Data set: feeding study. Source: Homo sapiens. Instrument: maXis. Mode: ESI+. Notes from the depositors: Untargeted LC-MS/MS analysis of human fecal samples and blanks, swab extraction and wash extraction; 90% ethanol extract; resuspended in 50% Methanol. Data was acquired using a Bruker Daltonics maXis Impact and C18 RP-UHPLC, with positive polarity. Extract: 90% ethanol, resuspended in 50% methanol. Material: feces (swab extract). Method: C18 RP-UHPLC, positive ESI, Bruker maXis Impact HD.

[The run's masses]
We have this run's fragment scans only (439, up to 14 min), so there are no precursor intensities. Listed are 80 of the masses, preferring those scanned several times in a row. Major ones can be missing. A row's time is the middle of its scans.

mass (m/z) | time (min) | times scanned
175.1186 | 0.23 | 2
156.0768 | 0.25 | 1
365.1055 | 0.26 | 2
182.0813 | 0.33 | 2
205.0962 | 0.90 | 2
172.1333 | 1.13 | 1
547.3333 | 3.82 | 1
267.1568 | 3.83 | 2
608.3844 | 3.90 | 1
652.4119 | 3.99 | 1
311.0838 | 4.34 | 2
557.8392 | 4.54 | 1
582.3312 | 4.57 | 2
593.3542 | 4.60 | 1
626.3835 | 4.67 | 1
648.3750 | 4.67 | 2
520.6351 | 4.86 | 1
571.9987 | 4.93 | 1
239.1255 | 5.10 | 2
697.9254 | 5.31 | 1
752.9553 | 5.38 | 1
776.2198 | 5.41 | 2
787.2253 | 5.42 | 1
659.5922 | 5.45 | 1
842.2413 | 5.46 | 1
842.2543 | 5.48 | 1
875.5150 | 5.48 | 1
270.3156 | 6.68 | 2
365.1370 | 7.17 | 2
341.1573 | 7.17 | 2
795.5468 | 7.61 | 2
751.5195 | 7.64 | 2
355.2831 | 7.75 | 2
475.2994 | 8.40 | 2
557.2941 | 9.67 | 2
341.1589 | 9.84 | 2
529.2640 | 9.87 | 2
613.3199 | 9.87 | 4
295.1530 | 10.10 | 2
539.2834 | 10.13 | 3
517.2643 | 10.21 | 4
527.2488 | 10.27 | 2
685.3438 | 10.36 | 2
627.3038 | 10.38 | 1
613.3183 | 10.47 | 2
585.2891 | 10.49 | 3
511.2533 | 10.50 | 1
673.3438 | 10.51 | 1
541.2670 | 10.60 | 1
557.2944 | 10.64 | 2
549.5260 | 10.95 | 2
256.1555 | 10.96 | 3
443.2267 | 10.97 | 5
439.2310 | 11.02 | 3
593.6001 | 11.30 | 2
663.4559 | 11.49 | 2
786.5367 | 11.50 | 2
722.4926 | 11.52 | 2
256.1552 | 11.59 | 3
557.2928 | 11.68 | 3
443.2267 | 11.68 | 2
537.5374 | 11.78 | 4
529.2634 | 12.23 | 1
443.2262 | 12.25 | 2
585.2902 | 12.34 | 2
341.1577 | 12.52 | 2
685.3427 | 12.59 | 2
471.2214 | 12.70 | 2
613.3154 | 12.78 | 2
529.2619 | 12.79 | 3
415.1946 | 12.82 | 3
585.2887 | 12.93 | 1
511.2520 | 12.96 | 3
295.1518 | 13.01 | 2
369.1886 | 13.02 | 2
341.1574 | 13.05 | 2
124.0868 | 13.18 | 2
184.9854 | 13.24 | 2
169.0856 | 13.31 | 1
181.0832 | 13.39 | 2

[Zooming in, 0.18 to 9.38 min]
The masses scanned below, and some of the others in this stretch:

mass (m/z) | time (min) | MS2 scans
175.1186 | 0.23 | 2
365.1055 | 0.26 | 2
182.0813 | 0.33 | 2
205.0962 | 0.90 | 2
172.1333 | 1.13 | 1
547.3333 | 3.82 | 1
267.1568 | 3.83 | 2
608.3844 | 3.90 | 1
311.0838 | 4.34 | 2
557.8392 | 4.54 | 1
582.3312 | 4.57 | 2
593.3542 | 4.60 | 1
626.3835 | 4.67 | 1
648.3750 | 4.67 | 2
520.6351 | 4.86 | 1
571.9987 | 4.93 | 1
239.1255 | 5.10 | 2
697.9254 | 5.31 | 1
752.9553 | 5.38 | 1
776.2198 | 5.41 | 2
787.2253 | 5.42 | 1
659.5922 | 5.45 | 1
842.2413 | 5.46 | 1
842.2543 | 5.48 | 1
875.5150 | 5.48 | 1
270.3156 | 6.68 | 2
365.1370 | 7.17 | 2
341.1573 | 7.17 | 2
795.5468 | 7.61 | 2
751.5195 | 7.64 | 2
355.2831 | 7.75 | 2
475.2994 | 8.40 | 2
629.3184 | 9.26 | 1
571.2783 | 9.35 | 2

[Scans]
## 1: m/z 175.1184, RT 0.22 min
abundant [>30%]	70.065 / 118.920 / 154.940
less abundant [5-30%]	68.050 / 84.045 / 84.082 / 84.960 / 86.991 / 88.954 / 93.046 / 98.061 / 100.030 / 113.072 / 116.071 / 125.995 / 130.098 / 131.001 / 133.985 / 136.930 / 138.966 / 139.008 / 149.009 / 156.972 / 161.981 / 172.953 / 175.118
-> [M+H]+ of C6H14N4O2; best candidate, uncertain: Arginine, NC(N)=NCCCC(N)C(=O)O. (p = 0.65). Class: Carboxylic acids and derivatives.
Ranked candidates for C6H14N4O2 [M+H]+: Arginine, NC(N)=NCCCC(N)C(=O)O 0.65; 2-amino-5-(hydrazinylmethylideneamino)pentanoic acid, NNC=NCCCC(N)C(=O)O 0.04; other 0.31
Assigned peaks: 175.118 = C6H15N4O2+ (precursor); 130.098 = C5H12N3O+ (CH3NO lost); 116.071 = C5H10NO2+ (CH5N3 lost); 113.072 = C5H9N2O+ (CH6N2O lost); 98.061 = C5H8NO+ (CH7N3O lost); 93.046 = C5H5N2+; 84.082 = C5H10N+ (CH5N3O2 lost); 84.045 = C4H6NO+ (C2H9N3O lost); 70.065 = C4H8N+; 68.050 = C4H6N+

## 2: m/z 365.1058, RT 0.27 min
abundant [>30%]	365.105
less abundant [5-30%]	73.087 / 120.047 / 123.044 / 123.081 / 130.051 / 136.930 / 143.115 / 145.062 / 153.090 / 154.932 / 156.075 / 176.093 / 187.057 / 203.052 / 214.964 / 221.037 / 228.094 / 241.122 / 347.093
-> Best ion formula, uncertain: C12H22NaO11+. (p = 0.71).
Assigned peaks: 365.105 = C12H22NaO11+ (precursor); 347.093 = C12H20NaO10+ (H2O lost); 203.052 = C6H12NaO6+; 187.057 = C6H12NaO5+

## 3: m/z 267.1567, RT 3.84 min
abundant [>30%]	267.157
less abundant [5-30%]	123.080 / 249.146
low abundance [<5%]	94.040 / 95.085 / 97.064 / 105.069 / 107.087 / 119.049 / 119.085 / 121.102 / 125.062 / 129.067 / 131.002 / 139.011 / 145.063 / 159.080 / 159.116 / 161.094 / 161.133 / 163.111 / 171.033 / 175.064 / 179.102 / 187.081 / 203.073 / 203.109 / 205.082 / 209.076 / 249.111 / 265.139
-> Best ion formula, uncertain: C13H24NaO4+. (p = 0.54).
Assigned peaks: 267.157 = C13H24NaO4+ (precursor); 249.146 = C13H22NaO3+ (H2O lost); 161.133 = C12H17+; 161.094 = C9H14NaO+; 159.116 = C12H15+; 121.102 = C9H13+; 119.085 = C9H11+; 119.049 = C8H7O+; 107.087 = C8H11+; 105.069 = C8H9+; 95.085 = C7H11+

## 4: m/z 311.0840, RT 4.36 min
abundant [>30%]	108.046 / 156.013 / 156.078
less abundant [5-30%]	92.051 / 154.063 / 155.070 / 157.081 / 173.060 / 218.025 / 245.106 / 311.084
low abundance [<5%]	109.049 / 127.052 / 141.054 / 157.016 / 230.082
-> [M+H]+ of C12H14N4O4S; best candidate, uncertain: Sulfadimethoxine, COc1cc(NS(=O)(=O)c2ccc(N)cc2)nc(OC)n1. This scan alone may not settle the call. (p = 0.67).
Ranked candidates for C12H14N4O4S [M+H]+: Sulfadimethoxine, COc1cc(NS(=O)(=O)c2ccc(N)cc2)nc(OC)n1 0.67; sulphamoprine, COc1cc(OC)nc(NS(=O)(=O)c2ccc(N)cc2)n1 0.08; Sulfadoxine, COc1ncnc(NS(=O)(=O)c2ccc(N)cc2)c1OC 0.04; other 0.21
Assigned peaks: 311.084 = C12H15N4O4S+ (precursor); 245.106 = C12H13N4O2+ (H2O2S lost); 156.013 = C6H6NO2S+; 155.070 = C8H11O3+; 141.054 = C7H9O3+; 108.046 = C6H6NO+; 92.051 = C6H6N+

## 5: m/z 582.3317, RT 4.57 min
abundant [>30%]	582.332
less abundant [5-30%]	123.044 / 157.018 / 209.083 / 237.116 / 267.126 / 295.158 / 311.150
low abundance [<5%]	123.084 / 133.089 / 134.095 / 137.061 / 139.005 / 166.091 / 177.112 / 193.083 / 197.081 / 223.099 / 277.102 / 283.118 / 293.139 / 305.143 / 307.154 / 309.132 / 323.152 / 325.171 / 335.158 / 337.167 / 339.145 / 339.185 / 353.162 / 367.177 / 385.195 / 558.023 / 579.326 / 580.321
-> Tentative formulas, best first: C27H52NO10S+ 0.17.

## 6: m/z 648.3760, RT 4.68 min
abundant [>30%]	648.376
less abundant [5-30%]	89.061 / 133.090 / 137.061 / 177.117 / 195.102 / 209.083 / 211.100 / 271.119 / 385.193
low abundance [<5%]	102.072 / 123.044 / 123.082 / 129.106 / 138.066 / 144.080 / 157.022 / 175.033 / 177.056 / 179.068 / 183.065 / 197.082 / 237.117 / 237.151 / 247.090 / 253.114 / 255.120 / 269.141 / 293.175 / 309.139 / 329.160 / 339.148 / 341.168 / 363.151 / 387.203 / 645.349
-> Fragments with one fitting formula: 89.061 C4H9O2+. Tentative formulas, best first: C35H54NO10+ 0.13.

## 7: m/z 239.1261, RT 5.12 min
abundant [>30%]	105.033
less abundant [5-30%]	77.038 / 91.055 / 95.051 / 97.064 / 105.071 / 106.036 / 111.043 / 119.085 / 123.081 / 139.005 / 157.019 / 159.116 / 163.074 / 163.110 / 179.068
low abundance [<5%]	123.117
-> Ion C13H19O4+, likely [M+H]+ of C13H18O4; structure open. This scan alone may not settle the call. (p = 0.80).
Assigned peaks: 163.110 = C11H15O+ (C2H4O3 lost); 163.074 = C10H11O2+ (C3H8O2 lost); 159.116 = C12H15+ (CH4O4 lost); 123.117 = C9H15+; 119.085 = C9H11+; 111.043 = C6H7O2+; 105.071 = C8H9+; 105.033 = C7H5O+; 97.064 = C6H9O+; 95.051 = C6H7O+; 91.055 = C7H7+; 77.038 = C6H5+

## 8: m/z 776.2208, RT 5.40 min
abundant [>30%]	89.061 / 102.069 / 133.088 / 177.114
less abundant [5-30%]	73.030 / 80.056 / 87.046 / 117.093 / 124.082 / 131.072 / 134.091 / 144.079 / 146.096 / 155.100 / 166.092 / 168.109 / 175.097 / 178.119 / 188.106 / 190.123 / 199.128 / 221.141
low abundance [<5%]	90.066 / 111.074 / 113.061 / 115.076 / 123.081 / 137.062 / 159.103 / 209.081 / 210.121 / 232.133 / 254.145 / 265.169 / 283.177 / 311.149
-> Fragments with one fitting formula: 117.093 C6H13O2+, 89.061 C4H9O2+.

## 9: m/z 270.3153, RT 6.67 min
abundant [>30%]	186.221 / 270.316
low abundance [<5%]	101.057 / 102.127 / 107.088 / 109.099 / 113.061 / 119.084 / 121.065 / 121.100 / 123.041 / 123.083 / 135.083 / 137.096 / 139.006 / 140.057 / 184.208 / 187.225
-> Composition C18H40N+; not identified further. This scan alone may not settle the call. (p = 0.96).
Assigned peaks: 270.316 = C18H40N+ (precursor); 186.221 = C12H28N+ (C6H12 lost); 102.127 = C6H16N+

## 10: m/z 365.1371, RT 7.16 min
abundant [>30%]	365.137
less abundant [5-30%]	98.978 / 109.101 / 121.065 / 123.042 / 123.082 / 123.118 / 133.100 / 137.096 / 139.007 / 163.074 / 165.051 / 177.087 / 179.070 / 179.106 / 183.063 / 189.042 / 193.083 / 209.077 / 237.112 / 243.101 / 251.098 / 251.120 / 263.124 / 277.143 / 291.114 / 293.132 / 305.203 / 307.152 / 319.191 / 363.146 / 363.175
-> Best ion formula, uncertain: C20H22NaO5+. This scan alone may not settle the call. (p = 0.74).
Assigned peaks: 365.137 = C20H22NaO5+ (precursor); 193.083 = C9H14NaO3+; 177.087 = C9H14NaO2+; 165.051 = C7H10NaO3+; 137.096 = C9H13O+; 123.118 = C9H15+; 121.065 = C8H9O+; 109.101 = C8H13+

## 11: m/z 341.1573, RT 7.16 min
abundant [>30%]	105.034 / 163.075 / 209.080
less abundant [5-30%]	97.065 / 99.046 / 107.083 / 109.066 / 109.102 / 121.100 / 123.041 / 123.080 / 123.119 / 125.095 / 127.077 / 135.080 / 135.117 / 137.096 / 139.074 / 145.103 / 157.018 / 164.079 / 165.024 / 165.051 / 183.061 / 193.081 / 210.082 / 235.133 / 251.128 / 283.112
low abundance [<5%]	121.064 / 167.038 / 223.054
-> Best ion formula, uncertain: C15H26NaO7+. This spectrum alone may not be enough to confirm it. (p = 0.69).
Assigned peaks: 235.133 = C14H19O3+; 165.051 = C7H10NaO3+; 163.075 = C10H11O2+; 137.096 = C9H13O+; 135.117 = C10H15+; 135.080 = C9H11O+; 127.077 = C7H11O2+; 109.102 = C8H13+; 109.066 = C7H9O+; 105.034 = C7H5O+; 99.046 = C5H7O2+; 97.065 = C6H9O+

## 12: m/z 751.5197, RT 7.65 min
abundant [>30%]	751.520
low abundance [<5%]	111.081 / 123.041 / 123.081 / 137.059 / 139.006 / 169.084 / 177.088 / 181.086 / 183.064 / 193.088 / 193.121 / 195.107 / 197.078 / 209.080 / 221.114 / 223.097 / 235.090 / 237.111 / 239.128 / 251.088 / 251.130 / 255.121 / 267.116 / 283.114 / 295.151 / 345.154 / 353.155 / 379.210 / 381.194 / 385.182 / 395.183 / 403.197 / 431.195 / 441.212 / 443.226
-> Best ion formula, uncertain: C37H76NaO13+. Another ion of the same compound would help confirm this. (p = 0.66).
Assigned peaks: 751.520 = C37H76NaO13+ (precursor); 381.194 = C20H29O7+; 251.130 = C14H19O4+; 223.097 = C12H15O4+; 193.088 = C11H13O3+; 169.084 = C7H14NaO3+; 111.081 = C7H11O+

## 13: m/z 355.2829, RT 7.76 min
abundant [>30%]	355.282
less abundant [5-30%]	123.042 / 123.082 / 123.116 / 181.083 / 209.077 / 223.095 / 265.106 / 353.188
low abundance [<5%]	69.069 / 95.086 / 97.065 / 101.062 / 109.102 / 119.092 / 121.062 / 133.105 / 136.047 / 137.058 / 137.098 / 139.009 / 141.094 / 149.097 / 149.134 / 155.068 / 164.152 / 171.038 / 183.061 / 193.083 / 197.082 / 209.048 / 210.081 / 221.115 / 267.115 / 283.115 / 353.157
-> Composition C21H39O4+; not identified further. This scan alone may not settle the call.

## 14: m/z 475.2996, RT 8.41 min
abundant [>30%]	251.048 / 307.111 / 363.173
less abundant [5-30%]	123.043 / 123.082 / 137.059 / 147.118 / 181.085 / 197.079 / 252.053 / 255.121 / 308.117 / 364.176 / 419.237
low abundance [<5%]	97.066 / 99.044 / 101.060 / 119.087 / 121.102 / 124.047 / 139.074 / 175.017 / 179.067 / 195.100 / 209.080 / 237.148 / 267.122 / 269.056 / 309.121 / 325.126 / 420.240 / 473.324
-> Ion C28H44O4P+, likely [M+H]+ of C28H43O4P; structure open. (p = 0.87).
Assigned peaks: 419.237 = C24H36O4P+ (C4H8 lost); 363.173 = C20H28O4P+; 307.111 = C16H20O4P+; 147.118 = C11H15+

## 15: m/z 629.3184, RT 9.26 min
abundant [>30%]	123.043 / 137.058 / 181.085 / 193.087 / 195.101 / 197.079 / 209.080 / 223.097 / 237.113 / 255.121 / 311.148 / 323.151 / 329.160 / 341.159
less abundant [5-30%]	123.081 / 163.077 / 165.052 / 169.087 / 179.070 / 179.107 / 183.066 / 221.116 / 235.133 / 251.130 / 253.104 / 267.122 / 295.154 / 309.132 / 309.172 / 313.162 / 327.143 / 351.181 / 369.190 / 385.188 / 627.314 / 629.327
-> Tentative formulas, best first: C31H49O13+ 0.17.

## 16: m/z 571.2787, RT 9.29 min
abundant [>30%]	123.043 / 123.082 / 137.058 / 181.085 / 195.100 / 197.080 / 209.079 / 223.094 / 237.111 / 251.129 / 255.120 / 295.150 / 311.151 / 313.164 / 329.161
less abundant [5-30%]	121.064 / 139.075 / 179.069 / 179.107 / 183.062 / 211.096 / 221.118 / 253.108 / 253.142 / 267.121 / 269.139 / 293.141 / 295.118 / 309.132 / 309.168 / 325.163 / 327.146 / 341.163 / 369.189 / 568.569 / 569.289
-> Tentative formulas, best first: C28H43O12+ 0.11.

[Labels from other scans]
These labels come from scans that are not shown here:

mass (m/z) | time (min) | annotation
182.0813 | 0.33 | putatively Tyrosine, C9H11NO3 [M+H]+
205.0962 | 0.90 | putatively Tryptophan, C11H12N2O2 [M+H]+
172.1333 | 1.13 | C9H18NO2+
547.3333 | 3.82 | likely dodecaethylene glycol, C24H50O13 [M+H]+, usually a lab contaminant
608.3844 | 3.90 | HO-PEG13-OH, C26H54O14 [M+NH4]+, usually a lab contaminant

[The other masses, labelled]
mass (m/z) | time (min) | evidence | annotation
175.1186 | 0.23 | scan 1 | tentatively Arginine, C6H14N4O2 [M+H]+
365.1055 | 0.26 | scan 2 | tentatively C12H22NaO11+
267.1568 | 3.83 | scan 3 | tentatively C13H24NaO4+
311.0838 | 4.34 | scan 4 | tentatively Sulfadimethoxine, C12H14N4O4S [M+H]+, often an added standard
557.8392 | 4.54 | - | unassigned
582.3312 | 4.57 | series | likely a PEG-type polymer or detergent, one of a series with steps of C2H4O
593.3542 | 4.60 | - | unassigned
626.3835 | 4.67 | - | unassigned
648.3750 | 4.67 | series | likely a PEG-type polymer or detergent, one of a series with steps of C2H4O
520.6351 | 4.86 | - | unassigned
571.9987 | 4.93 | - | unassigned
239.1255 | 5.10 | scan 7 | probably C13H18O4 [M+H]+
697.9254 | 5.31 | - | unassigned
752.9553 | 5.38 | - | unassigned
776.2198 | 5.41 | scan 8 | unassigned
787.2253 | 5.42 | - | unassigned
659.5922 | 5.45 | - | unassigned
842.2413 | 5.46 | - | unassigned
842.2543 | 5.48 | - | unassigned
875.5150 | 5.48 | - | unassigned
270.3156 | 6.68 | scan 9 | probably C18H40N+
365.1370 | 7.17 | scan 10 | tentatively C20H22NaO5+
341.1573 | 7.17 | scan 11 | tentatively C15H26NaO7+
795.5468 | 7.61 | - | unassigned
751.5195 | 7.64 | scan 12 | tentatively C37H76NaO13+
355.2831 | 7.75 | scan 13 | probably C21H39O4+
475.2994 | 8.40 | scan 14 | probably C28H43O4P [M+H]+
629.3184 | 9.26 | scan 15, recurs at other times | unassigned (perhaps background, or a peak's tail)
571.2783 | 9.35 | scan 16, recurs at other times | unassigned (perhaps background, or a peak's tail)